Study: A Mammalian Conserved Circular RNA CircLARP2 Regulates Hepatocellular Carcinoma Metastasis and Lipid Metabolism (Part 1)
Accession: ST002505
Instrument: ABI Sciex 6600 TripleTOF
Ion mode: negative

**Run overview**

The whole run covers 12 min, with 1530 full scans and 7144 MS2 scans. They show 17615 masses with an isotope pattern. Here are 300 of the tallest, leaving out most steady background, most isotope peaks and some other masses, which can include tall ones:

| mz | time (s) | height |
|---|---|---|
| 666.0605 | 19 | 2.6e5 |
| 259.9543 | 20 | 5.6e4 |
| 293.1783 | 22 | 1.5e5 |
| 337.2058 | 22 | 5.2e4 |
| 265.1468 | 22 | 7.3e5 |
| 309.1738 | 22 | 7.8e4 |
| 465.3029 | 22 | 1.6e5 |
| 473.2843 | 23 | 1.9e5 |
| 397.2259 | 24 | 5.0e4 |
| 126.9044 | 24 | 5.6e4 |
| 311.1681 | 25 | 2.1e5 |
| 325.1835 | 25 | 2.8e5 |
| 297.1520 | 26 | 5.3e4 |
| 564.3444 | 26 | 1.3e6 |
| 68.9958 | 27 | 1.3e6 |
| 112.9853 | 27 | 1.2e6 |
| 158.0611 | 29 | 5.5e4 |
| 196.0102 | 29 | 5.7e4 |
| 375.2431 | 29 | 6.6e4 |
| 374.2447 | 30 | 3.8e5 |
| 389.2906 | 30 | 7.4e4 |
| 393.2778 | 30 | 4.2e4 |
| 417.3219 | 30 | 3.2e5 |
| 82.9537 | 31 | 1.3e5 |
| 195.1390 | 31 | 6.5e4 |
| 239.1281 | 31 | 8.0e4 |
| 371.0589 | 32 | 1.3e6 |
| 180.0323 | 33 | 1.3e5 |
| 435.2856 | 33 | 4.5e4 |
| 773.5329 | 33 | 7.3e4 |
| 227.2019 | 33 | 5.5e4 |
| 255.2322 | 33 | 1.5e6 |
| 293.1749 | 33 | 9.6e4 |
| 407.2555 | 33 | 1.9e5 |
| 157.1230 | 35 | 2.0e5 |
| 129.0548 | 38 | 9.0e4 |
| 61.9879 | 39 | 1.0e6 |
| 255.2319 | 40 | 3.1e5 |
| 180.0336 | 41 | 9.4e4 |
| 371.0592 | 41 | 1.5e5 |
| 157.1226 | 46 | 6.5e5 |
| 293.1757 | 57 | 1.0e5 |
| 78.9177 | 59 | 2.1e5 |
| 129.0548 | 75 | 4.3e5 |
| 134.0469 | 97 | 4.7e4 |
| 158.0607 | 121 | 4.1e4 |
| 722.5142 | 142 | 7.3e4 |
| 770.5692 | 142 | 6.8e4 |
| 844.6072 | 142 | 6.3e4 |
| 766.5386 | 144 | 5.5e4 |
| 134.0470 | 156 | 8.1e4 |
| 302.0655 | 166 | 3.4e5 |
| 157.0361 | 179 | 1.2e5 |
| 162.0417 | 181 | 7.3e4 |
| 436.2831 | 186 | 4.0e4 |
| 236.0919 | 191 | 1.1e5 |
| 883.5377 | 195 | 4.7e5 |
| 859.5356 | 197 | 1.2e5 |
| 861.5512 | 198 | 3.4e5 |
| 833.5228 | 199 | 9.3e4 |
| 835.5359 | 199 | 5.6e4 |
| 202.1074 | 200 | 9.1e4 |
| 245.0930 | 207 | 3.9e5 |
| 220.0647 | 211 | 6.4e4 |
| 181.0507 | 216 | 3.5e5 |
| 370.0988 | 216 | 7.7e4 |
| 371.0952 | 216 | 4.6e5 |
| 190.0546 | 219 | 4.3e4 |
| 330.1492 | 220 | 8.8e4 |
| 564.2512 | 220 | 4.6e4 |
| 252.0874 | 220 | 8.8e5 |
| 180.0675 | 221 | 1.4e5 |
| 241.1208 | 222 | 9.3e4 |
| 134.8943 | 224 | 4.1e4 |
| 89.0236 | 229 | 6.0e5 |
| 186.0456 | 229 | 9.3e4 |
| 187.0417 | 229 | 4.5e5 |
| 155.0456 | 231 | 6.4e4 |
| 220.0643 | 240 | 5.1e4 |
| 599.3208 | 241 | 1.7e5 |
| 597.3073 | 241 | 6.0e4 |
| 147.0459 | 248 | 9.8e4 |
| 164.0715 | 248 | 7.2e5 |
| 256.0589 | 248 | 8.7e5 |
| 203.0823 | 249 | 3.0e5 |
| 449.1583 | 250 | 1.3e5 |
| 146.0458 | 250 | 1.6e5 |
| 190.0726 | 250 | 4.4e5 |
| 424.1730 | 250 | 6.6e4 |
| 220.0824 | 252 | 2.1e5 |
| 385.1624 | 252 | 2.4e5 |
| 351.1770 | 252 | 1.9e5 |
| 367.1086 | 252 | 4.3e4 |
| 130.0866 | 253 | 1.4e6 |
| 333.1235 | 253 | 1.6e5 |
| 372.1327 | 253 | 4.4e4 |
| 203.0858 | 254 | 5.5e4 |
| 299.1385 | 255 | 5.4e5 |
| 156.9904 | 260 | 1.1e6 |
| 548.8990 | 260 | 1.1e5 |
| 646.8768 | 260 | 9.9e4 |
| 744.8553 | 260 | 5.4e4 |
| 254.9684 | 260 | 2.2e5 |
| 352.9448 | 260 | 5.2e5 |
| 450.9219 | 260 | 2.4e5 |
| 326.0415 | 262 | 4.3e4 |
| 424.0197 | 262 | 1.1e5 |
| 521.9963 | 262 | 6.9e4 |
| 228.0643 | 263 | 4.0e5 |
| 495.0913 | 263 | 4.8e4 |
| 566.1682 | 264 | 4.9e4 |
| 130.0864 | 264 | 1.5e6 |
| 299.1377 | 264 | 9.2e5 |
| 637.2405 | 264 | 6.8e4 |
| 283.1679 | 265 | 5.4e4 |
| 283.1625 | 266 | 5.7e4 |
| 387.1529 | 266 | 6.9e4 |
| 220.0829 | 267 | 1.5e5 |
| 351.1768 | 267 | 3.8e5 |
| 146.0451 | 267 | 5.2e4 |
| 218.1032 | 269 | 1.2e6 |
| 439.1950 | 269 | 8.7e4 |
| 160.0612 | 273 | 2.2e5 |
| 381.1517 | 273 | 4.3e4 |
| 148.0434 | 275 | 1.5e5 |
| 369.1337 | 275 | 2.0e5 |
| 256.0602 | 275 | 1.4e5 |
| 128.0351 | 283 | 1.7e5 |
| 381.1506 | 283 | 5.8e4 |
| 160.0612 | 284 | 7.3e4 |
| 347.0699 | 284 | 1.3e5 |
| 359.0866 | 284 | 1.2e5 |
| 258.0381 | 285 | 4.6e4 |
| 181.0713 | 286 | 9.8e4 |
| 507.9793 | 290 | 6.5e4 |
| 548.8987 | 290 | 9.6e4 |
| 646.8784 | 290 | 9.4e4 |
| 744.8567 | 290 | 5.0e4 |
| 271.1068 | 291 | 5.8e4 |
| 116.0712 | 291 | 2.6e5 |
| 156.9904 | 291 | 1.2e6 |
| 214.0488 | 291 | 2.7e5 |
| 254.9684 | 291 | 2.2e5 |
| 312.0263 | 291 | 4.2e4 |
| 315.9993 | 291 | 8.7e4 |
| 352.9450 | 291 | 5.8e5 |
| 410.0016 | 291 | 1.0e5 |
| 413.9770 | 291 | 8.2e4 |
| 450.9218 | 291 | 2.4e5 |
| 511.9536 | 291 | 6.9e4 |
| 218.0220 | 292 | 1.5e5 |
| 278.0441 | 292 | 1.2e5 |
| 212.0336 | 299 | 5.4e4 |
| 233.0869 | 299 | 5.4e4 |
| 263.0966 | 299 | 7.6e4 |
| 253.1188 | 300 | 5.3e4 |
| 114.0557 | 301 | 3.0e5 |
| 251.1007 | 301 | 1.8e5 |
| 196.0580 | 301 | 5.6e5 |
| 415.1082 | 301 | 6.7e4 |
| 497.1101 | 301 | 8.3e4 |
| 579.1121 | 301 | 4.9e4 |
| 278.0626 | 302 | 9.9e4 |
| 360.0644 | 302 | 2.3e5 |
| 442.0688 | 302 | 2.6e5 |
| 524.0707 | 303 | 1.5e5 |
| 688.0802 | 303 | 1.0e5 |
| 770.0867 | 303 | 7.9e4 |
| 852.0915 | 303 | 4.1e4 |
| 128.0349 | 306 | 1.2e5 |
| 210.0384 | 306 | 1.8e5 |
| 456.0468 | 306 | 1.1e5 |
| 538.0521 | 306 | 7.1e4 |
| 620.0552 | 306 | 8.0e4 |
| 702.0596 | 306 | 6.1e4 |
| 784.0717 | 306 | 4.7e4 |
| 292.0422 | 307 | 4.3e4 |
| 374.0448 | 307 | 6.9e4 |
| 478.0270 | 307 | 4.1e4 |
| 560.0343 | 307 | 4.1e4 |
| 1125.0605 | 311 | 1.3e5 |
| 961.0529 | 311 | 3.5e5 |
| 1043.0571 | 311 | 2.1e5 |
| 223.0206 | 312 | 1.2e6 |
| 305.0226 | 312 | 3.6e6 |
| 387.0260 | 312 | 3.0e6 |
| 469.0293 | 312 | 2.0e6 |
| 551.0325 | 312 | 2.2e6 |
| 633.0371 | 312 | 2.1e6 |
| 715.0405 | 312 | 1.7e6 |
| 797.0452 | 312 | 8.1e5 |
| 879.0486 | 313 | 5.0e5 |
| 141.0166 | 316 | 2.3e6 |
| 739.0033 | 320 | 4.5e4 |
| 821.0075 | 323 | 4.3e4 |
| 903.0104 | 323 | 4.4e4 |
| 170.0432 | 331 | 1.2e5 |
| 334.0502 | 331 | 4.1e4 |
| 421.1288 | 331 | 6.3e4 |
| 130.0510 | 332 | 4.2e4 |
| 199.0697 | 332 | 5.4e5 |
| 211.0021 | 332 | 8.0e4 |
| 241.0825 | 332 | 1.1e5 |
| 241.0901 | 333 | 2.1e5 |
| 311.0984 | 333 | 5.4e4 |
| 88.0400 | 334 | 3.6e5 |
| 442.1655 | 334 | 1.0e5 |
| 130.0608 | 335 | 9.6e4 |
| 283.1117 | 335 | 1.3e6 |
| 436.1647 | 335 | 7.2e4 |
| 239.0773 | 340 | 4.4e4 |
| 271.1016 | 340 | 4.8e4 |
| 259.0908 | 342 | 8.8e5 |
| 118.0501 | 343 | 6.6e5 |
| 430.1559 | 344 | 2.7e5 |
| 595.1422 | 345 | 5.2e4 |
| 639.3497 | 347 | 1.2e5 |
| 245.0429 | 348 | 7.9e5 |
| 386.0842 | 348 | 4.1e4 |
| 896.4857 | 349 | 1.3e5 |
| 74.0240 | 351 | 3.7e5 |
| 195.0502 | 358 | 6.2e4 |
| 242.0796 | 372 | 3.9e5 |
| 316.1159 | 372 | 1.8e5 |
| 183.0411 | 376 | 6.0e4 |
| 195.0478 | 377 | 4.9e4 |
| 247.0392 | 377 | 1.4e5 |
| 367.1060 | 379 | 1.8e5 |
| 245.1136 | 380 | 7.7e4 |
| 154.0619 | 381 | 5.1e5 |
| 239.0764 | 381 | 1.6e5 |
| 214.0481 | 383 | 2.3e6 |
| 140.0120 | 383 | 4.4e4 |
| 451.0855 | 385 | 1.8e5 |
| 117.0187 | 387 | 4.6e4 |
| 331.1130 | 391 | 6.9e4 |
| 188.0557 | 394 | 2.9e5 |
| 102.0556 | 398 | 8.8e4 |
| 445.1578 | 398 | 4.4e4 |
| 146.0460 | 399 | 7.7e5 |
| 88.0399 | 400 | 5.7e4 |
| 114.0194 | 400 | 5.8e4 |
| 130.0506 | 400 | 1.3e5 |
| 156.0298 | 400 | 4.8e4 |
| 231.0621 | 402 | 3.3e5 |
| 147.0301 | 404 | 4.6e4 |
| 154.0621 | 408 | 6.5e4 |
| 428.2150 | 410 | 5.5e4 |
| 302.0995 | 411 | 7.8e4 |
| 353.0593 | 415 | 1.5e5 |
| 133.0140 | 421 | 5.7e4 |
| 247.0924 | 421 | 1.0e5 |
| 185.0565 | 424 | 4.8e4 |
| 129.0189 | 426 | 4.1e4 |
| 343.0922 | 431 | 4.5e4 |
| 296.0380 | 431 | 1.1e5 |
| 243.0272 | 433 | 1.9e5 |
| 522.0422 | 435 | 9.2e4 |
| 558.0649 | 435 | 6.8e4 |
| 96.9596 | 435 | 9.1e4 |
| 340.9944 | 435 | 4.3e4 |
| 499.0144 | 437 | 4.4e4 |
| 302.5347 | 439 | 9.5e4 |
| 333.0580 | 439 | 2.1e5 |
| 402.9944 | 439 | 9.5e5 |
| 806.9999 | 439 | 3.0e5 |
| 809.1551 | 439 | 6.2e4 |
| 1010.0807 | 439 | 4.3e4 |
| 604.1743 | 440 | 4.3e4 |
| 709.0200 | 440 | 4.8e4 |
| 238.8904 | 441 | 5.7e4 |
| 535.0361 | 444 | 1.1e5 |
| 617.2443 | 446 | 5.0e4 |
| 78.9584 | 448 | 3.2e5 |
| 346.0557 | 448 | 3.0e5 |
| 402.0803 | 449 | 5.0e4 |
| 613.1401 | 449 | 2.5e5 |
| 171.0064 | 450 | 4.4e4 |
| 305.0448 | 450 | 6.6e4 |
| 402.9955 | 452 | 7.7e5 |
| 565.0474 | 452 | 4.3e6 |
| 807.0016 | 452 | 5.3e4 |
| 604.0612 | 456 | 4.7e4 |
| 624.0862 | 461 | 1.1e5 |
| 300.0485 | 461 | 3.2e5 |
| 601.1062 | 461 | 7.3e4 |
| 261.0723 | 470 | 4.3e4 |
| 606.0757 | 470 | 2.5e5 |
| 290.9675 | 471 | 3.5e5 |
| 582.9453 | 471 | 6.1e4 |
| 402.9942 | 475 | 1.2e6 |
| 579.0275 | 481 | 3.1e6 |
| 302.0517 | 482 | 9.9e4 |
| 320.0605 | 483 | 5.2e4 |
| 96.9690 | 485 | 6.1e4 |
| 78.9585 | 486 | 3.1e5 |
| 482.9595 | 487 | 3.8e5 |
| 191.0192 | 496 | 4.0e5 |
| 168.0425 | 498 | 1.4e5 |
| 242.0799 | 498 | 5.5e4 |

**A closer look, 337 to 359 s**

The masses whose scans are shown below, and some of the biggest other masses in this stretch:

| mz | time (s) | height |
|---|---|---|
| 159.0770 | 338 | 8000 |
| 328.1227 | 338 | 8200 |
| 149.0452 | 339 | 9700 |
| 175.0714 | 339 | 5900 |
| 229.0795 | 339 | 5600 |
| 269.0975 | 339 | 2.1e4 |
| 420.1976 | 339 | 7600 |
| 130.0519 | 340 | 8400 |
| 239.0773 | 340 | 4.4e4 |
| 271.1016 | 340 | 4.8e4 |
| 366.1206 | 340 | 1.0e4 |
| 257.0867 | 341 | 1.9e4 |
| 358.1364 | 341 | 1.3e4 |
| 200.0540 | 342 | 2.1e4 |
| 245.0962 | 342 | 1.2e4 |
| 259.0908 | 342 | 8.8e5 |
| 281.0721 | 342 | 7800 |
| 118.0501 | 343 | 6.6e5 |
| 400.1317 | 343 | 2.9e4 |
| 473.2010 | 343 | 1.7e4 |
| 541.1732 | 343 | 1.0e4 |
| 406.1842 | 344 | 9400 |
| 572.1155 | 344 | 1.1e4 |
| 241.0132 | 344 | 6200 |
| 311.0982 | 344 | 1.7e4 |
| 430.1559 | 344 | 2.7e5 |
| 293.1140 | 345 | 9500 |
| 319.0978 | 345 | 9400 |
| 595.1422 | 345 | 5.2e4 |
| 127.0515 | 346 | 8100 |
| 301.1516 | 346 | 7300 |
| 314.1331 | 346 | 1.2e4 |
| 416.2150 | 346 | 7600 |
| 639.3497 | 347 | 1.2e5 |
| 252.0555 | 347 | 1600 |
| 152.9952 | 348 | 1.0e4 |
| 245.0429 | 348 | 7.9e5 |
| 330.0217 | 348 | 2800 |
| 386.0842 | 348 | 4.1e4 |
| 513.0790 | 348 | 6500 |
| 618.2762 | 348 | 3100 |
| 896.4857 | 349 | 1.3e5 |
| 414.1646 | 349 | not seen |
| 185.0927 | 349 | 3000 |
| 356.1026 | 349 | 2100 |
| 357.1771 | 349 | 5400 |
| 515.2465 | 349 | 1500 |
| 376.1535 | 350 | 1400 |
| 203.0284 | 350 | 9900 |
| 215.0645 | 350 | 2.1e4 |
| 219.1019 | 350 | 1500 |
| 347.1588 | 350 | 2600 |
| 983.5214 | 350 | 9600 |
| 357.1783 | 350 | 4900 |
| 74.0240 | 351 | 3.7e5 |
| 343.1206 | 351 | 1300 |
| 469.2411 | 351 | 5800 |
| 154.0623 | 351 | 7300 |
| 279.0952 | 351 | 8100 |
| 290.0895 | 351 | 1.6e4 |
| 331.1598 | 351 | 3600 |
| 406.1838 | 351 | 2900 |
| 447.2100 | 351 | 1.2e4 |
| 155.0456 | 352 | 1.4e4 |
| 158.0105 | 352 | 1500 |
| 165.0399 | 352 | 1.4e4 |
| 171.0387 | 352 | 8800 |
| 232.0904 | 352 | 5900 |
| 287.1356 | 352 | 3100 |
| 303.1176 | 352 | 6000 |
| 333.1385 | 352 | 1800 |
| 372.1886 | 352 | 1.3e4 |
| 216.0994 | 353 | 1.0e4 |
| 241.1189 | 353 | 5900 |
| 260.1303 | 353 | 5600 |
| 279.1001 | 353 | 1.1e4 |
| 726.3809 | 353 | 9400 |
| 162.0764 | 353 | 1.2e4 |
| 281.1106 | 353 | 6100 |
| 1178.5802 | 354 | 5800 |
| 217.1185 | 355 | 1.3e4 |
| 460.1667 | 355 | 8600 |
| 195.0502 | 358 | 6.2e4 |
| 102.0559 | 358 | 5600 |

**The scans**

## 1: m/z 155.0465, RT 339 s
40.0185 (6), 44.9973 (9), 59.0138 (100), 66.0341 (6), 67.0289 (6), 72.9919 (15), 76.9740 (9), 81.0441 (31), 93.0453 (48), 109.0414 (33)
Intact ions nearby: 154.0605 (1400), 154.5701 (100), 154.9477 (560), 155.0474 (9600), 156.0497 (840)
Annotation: Composition C6H7N2O3-; not identified further. Likely class: Azoles.
Annotated peaks: 109.0414 C5H5N2O- (loss of CH2O2); 93.0453 C5H5N2- (loss of CH2O3); 72.9919 C2HO3- (loss of C4H6N2); 67.0289 C3H3N2- (loss of C3H4O3); 66.0341 C4H4N- (loss of C2H3NO3); 59.0138 C2H3O2- (loss of C4H4N2O); 44.9973 CHO2-; 40.0185 C2H2N-

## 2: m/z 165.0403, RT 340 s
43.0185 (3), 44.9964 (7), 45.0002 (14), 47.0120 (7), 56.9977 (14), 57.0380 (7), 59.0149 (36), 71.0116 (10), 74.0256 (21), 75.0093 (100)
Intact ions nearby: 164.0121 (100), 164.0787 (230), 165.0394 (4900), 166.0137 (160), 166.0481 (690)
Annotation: Tentatively Xylonic acid, O=C(O)C(O)C(O)C(O)CO (C5H10O6, [M-H]-).
Annotated peaks: 75.0093 C2H3O3- (loss of C3H6O3); 59.0149 C2H3O2-; 56.9977 C2HO2-
Ranked candidates for C5H10O6 [M-H]-: Xylonic acid, O=C(O)C(O)C(O)C(O)CO (56%); 5-(hydroxymethyl)oxolane-2,2,3,4-tetrol, OCC1OC(O)(O)C(O)C1O (6%); Apionic acid, O=C(O)C(O)C(O)(CO)CO (5%); 2-(hydroxymethyl)oxolane-2,3,4,5-tetrol, OCC1(O)OC(O)C(O)C1O (4%); none of these (29%)

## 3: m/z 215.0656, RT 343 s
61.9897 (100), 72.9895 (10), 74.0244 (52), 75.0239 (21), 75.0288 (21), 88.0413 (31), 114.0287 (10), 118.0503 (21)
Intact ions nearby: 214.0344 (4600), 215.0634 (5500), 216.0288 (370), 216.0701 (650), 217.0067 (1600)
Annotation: Small ions: 118.0503 C4H8NO3-, 88.0413 C3H6NO2-, 74.0244 C2H4NO2-. Commonly read as 74.0244 (glycinate), though other structures fit.

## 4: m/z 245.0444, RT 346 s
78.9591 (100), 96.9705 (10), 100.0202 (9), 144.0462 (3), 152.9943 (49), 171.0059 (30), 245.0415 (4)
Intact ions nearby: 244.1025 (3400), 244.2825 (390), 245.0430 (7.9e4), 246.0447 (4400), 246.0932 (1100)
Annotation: Composition C6H14O8P-; not identified further.
Annotated peaks: 245.0415 C6H14O8P- (precursor); 171.0059 C3H8O6P- (loss of C3H6O2); 96.9705 H2O4P-; 78.9591 O3P-

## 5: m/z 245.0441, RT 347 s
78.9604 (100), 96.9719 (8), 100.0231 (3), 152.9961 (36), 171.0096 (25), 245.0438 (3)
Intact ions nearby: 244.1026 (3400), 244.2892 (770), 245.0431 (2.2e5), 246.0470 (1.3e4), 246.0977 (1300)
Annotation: Composition C6H14O8P-; not identified further. This scan alone may not settle the call.

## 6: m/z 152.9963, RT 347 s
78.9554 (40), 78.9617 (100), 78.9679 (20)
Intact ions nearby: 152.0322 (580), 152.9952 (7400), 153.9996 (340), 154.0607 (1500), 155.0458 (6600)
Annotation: Appears at about the same time as scan 5, whose fragments include this mass, so it may be a piece broken off in the ion source. Without that clue: Composition C3H6O5P-; not identified further. This scan alone may not settle the call. Some main peaks are unassigned, so the spectrum may be mixed.

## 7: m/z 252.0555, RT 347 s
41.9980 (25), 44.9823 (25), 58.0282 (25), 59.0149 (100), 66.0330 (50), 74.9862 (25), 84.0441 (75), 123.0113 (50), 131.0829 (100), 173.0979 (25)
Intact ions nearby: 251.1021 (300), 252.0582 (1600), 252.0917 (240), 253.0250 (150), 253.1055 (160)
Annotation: Neutral losses: C5H7NO3 to 123.0113. Small ions: 59.0149 C2H3O2-.

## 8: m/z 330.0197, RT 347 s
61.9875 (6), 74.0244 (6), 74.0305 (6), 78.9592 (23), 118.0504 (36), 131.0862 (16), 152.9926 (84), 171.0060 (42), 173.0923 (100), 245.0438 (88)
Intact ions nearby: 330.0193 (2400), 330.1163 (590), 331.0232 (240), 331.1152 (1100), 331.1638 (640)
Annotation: Small ions: 118.0504 C4H8NO3-, 74.0244 C2H4NO2-.

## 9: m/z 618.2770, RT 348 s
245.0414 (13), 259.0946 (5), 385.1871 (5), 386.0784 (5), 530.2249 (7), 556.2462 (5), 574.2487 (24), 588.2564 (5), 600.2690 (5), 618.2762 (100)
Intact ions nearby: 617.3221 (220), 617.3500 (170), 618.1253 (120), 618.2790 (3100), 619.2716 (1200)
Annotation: Formula C33H41ClF3N3O3 ([M-H]-), rings plus double bonds: 13. No structure assigned.
Annotated peaks: 618.2762 C33H40ClF3N3O3- (precursor); 588.2564 C32H38ClF3N3O2- (loss of CH2O); 574.2487 C31H36ClF3N3O2- (loss of C2H4O); 530.2249 C30H35ClF2NO3- (loss of C3H5FN2)

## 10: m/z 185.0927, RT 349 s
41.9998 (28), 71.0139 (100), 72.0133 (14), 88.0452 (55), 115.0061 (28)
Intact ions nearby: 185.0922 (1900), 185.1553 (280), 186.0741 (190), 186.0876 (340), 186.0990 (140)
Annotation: Tentative composition C8H13N2O3-. This scan alone may not settle the call.
Annotated peaks: 71.0139 C3H3O2-; 41.9998 CNO-

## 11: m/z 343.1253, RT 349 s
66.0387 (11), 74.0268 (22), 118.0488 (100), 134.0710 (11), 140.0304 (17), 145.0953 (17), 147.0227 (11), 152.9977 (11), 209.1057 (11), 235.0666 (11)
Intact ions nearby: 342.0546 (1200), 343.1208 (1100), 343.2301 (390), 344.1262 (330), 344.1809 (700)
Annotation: Unknown.

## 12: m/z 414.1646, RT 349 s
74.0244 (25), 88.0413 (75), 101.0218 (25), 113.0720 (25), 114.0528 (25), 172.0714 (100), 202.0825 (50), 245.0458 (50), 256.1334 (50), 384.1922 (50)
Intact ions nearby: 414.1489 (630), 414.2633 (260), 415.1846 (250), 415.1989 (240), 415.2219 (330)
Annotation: Small ions: 172.0714 C6H10N3O3-, 113.0720 C5H9N2O-, 88.0413 C3H6NO2-, 74.0244 C2H4NO2-. Commonly read as 74.0244 (glycinate), though other structures fit.

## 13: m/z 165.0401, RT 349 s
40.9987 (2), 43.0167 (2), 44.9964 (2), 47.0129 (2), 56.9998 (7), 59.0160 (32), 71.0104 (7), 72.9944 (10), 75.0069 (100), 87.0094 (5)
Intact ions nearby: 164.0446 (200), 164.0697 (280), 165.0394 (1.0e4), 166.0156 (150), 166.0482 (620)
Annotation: Tentative composition C5H9O6-. This scan alone may not settle the call. Some main peaks are unassigned, so the spectrum may be mixed.

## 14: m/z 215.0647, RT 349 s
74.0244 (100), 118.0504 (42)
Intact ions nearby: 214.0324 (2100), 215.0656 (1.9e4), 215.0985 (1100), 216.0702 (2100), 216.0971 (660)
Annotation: Small ions: 118.0504 C4H8NO3-, 74.0244 C2H4NO2-. Commonly read as 74.0244 (glycinate), though other structures fit.

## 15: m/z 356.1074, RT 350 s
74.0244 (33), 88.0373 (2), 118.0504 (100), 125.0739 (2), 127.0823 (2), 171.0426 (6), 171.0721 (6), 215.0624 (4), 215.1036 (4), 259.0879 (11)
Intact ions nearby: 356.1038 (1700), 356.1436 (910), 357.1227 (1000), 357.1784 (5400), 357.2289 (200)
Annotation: Small ions: 118.0504 C4H8NO3-, 74.0244 C2H4NO2-. Commonly read as 74.0244 (glycinate), though other structures fit. Ranked ion formulas (unconfirmed): C15H19FN3O4S- 0.47.

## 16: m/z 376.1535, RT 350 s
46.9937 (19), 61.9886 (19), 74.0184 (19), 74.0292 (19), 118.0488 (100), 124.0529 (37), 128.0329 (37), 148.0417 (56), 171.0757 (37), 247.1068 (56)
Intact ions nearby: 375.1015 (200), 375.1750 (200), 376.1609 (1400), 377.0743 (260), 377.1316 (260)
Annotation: No confident match or formula.

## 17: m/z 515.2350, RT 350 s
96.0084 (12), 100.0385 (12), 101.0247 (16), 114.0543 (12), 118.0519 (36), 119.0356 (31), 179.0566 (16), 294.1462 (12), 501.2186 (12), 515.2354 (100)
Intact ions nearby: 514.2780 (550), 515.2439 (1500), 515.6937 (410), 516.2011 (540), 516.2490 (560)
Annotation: Small ions: 101.0247 C4H5O3-.

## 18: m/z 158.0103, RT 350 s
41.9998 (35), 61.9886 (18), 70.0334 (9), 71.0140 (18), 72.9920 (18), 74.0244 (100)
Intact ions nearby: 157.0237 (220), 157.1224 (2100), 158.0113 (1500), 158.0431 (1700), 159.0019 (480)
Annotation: Ranked ion formulas (unconfirmed): C5H4NO5- 0.73. Assuming C5H4NO5-: assigned product ions: 74.0244 C2H4NO2-, 72.9920 C2HO3-, 71.0140 C3H3O2-, 41.9998 CNO-. The spectrum may be mixed.

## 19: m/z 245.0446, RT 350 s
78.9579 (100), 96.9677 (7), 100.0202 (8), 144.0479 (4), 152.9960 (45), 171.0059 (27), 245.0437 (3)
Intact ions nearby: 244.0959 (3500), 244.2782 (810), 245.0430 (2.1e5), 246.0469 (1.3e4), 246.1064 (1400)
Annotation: Composition C6H14O8P-; not identified further.
Annotated peaks: 245.0437 C6H14O8P- (precursor); 171.0059 C3H8O6P- (loss of C3H6O2); 152.9960 C3H6O5P- (loss of C3H8O3); 78.9579 O3P-

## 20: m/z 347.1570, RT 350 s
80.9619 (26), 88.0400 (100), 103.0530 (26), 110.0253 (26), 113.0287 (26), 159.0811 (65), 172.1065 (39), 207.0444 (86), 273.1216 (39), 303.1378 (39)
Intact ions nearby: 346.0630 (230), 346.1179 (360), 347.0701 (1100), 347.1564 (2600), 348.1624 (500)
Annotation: Composition C13H23N4O7-; not identified further. Another ion of the same compound would help confirm this.

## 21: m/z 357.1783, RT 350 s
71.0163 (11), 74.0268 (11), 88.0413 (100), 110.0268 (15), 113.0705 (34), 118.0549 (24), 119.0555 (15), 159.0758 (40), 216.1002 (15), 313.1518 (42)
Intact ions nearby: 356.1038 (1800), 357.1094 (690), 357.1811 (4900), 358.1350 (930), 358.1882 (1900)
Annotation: Tentative composition C15H25N4O6-.

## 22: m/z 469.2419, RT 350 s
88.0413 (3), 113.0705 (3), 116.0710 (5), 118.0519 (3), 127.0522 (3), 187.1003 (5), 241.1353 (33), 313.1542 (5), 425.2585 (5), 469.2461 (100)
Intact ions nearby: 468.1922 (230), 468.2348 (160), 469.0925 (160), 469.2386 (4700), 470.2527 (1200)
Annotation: Small ions: 116.0710 C5H10NO2-, 88.0413 C3H6NO2-.

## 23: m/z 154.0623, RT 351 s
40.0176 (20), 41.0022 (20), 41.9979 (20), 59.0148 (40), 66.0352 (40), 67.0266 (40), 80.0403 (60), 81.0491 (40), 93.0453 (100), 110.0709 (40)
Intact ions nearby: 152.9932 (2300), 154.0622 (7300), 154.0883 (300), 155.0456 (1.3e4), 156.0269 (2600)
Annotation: Tentatively histidine, NC(Cc1c[nH]cn1)C(=O)O or a related isomer (C6H9N3O2, [M-H]-).

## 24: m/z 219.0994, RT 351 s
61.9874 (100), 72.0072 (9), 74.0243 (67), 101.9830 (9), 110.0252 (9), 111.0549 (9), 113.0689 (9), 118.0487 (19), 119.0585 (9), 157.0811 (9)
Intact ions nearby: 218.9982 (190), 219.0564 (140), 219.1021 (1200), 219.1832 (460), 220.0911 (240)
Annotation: Tentative composition C8H15N2O5-. Another ion of the same compound would help confirm this.
Annotated peaks: 110.0252 C5H4NO2-; 101.9830 C2NO4-; 74.0243 C2H4NO2-

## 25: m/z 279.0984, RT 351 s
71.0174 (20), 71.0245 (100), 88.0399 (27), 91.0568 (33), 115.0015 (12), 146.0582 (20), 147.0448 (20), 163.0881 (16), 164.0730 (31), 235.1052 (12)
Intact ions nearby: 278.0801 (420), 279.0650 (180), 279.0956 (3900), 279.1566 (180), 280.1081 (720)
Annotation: [M-H]- of C13H16N2O5; probably H-phe-asp-oh, NC(Cc1ccccc1)C(=O)NC(CC(=O)O)C(=O)O or a near isomer. Likely class: Carboxylic acids and derivatives.
Annotated peaks: 163.0881 C9H11N2O-; 147.0448 C9H7O2-; 88.0399 C3H6NO2-; 71.0245 C2H3N2O-

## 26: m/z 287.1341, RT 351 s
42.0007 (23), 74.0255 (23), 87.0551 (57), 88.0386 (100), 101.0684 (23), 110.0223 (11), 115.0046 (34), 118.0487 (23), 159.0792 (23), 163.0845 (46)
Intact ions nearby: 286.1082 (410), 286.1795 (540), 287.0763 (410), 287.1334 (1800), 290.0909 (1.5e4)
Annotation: Small ions: 115.0046 C4H3O4-, 87.0551 C3H7N2O-, 74.0255 C2H4NO2-. Commonly read as 74.0255 (glycinate), though other structures fit.

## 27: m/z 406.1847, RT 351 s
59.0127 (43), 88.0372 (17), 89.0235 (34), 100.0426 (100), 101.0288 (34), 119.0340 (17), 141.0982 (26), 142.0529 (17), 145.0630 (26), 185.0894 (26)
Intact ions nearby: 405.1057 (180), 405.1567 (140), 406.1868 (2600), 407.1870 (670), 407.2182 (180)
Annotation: Tentative composition C16H28N3O9-. This scan alone may not settle the call.

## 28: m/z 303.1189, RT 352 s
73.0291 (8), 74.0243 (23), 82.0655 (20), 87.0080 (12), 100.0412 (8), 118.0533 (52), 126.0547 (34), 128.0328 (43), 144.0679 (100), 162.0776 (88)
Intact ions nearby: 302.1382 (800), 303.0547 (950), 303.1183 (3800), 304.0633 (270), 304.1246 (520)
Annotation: Small ions: 100.0412 C4H6NO2-, 87.0080 C3H3O3-, 74.0243 C2H4NO2-, 73.0291 C3H5O2-. Commonly read as 74.0243 (glycinate), though other structures fit.

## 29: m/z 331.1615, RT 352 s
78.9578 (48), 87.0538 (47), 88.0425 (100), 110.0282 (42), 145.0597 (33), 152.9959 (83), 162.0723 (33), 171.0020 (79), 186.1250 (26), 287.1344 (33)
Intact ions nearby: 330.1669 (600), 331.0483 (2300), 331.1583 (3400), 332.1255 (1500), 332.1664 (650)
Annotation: Tentative composition C13H23N4O6-. This spectrum alone may not be enough to confirm it. Some main peaks are unassigned, so the spectrum may be mixed.

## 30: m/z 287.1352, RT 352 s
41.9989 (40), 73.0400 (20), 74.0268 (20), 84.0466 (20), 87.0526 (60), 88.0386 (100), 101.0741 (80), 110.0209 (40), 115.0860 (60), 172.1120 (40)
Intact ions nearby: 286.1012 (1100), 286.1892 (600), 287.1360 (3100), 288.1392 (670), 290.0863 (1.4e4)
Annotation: Small ions: 84.0466 C4H6NO-, 73.0400 C2H5N2O-.

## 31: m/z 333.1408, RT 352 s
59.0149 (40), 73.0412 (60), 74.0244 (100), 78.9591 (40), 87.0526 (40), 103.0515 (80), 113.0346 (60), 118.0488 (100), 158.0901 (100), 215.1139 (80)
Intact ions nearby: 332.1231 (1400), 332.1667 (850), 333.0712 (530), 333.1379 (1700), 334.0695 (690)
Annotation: Small ions: 113.0346 C4H5N2O2-, 74.0244 C2H4NO2-, 73.0412 C2H5N2O-, 59.0149 C2H3O2-. Commonly read as 74.0244 (glycinate), though other structures fit.

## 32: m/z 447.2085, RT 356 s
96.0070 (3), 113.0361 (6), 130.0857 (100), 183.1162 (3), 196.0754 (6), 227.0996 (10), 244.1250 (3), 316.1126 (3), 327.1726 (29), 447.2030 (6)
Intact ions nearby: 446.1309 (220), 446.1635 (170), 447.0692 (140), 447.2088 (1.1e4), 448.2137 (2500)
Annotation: C18H31N4O9-; most likely C18H32N4O9 as [M-H]-. No structure assigned.
Annotated peaks: 227.0996 C5H15N4O6-; 113.0361 C4H5N2O2-
Ranked candidates for C18H32N4O9 [M-H]-: CC(=O)NC1C(NC(=O)CC(N)C(=O)NC(CC(C)C)C(=O)O)OC(CO)C(O)C1O (in silico) (9%); CCC(C)C(NC(=O)C(N)CC(=O)NC1OC(CO)C(O)C(O)C1NC(C)=O)C(=O)O (in silico) (4%); none of these (87%)

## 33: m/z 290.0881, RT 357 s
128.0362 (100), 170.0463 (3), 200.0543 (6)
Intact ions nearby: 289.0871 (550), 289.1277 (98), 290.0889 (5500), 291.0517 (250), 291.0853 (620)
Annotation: C11H16NO8-; most likely C11H17NO8 as [M-H]-. No structure assigned. Likely class: Carboxylic acids and derivatives.
Annotated peaks: 128.0362 C5H6NO3-

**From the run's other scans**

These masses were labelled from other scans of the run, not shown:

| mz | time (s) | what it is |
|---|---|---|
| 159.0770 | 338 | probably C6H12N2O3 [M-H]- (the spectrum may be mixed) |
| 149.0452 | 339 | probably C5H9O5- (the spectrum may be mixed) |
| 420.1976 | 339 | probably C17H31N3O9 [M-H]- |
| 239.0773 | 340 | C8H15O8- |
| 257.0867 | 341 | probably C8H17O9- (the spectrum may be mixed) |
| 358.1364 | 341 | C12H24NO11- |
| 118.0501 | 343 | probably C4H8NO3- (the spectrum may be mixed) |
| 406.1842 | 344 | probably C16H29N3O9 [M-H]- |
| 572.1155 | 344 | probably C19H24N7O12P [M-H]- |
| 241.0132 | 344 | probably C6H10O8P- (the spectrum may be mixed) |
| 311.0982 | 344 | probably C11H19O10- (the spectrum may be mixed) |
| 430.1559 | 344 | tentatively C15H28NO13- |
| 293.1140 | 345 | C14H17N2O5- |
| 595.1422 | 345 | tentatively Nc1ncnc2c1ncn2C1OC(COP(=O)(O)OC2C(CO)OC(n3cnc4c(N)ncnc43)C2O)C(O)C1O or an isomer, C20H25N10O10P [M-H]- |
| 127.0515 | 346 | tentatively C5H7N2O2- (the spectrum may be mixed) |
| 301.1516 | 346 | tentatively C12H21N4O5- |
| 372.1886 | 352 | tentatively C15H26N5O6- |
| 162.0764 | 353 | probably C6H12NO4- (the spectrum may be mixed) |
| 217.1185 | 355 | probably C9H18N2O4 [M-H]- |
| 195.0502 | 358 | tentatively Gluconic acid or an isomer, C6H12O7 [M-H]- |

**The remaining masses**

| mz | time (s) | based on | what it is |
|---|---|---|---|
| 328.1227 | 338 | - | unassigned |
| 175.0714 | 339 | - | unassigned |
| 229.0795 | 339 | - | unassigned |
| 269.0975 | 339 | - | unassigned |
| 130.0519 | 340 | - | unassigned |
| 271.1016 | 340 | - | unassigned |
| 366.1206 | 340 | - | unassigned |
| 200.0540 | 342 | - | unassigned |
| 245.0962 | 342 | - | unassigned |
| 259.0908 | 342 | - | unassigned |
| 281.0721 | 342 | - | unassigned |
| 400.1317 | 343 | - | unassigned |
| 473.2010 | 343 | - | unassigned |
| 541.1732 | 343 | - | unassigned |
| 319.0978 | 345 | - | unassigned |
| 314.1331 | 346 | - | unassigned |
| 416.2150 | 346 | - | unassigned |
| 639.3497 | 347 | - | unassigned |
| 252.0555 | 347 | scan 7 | unassigned |
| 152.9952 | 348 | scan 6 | probably C3H6O5P- (the spectrum may be mixed) |
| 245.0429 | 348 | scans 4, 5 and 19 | C6H14O8P- |
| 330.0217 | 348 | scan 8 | unassigned |
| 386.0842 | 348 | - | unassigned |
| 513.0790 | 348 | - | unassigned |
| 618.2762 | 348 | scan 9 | probably C33H41ClF3N3O3 [M-H]- |
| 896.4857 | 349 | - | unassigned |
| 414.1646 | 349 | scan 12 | unassigned |
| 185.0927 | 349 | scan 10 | tentatively C8H13N2O3- |
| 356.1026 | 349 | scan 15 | unassigned |
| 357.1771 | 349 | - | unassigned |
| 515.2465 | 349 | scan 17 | unassigned |
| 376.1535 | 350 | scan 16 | unassigned |
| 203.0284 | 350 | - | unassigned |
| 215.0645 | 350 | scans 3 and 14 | unassigned |
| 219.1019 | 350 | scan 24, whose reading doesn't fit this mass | unassigned |
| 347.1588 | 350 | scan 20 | probably C13H23N4O7- |
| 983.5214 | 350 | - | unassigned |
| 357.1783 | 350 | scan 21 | tentatively C15H25N4O6- |
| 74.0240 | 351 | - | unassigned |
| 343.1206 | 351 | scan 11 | unassigned |
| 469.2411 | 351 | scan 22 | unassigned |
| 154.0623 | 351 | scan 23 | tentatively histidine or an isomer, C6H9N3O2 [M-H]- |
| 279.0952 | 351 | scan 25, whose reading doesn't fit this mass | unassigned |
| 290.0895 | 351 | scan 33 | probably C11H17NO8 [M-H]- |
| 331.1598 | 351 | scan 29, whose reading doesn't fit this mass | unassigned |
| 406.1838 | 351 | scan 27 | tentatively C16H28N3O9- |
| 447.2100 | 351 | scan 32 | probably C18H32N4O9 [M-H]- |
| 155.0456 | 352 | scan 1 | C6H7N2O3- |
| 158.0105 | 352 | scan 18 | unassigned |
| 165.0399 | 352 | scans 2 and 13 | tentatively Xylonic acid, C5H10O6 [M-H]- |
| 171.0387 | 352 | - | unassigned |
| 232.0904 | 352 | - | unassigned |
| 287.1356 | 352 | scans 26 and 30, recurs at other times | unassigned (perhaps background, or a peak's tail) |
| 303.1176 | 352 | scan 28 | unassigned |
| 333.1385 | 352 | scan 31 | unassigned |
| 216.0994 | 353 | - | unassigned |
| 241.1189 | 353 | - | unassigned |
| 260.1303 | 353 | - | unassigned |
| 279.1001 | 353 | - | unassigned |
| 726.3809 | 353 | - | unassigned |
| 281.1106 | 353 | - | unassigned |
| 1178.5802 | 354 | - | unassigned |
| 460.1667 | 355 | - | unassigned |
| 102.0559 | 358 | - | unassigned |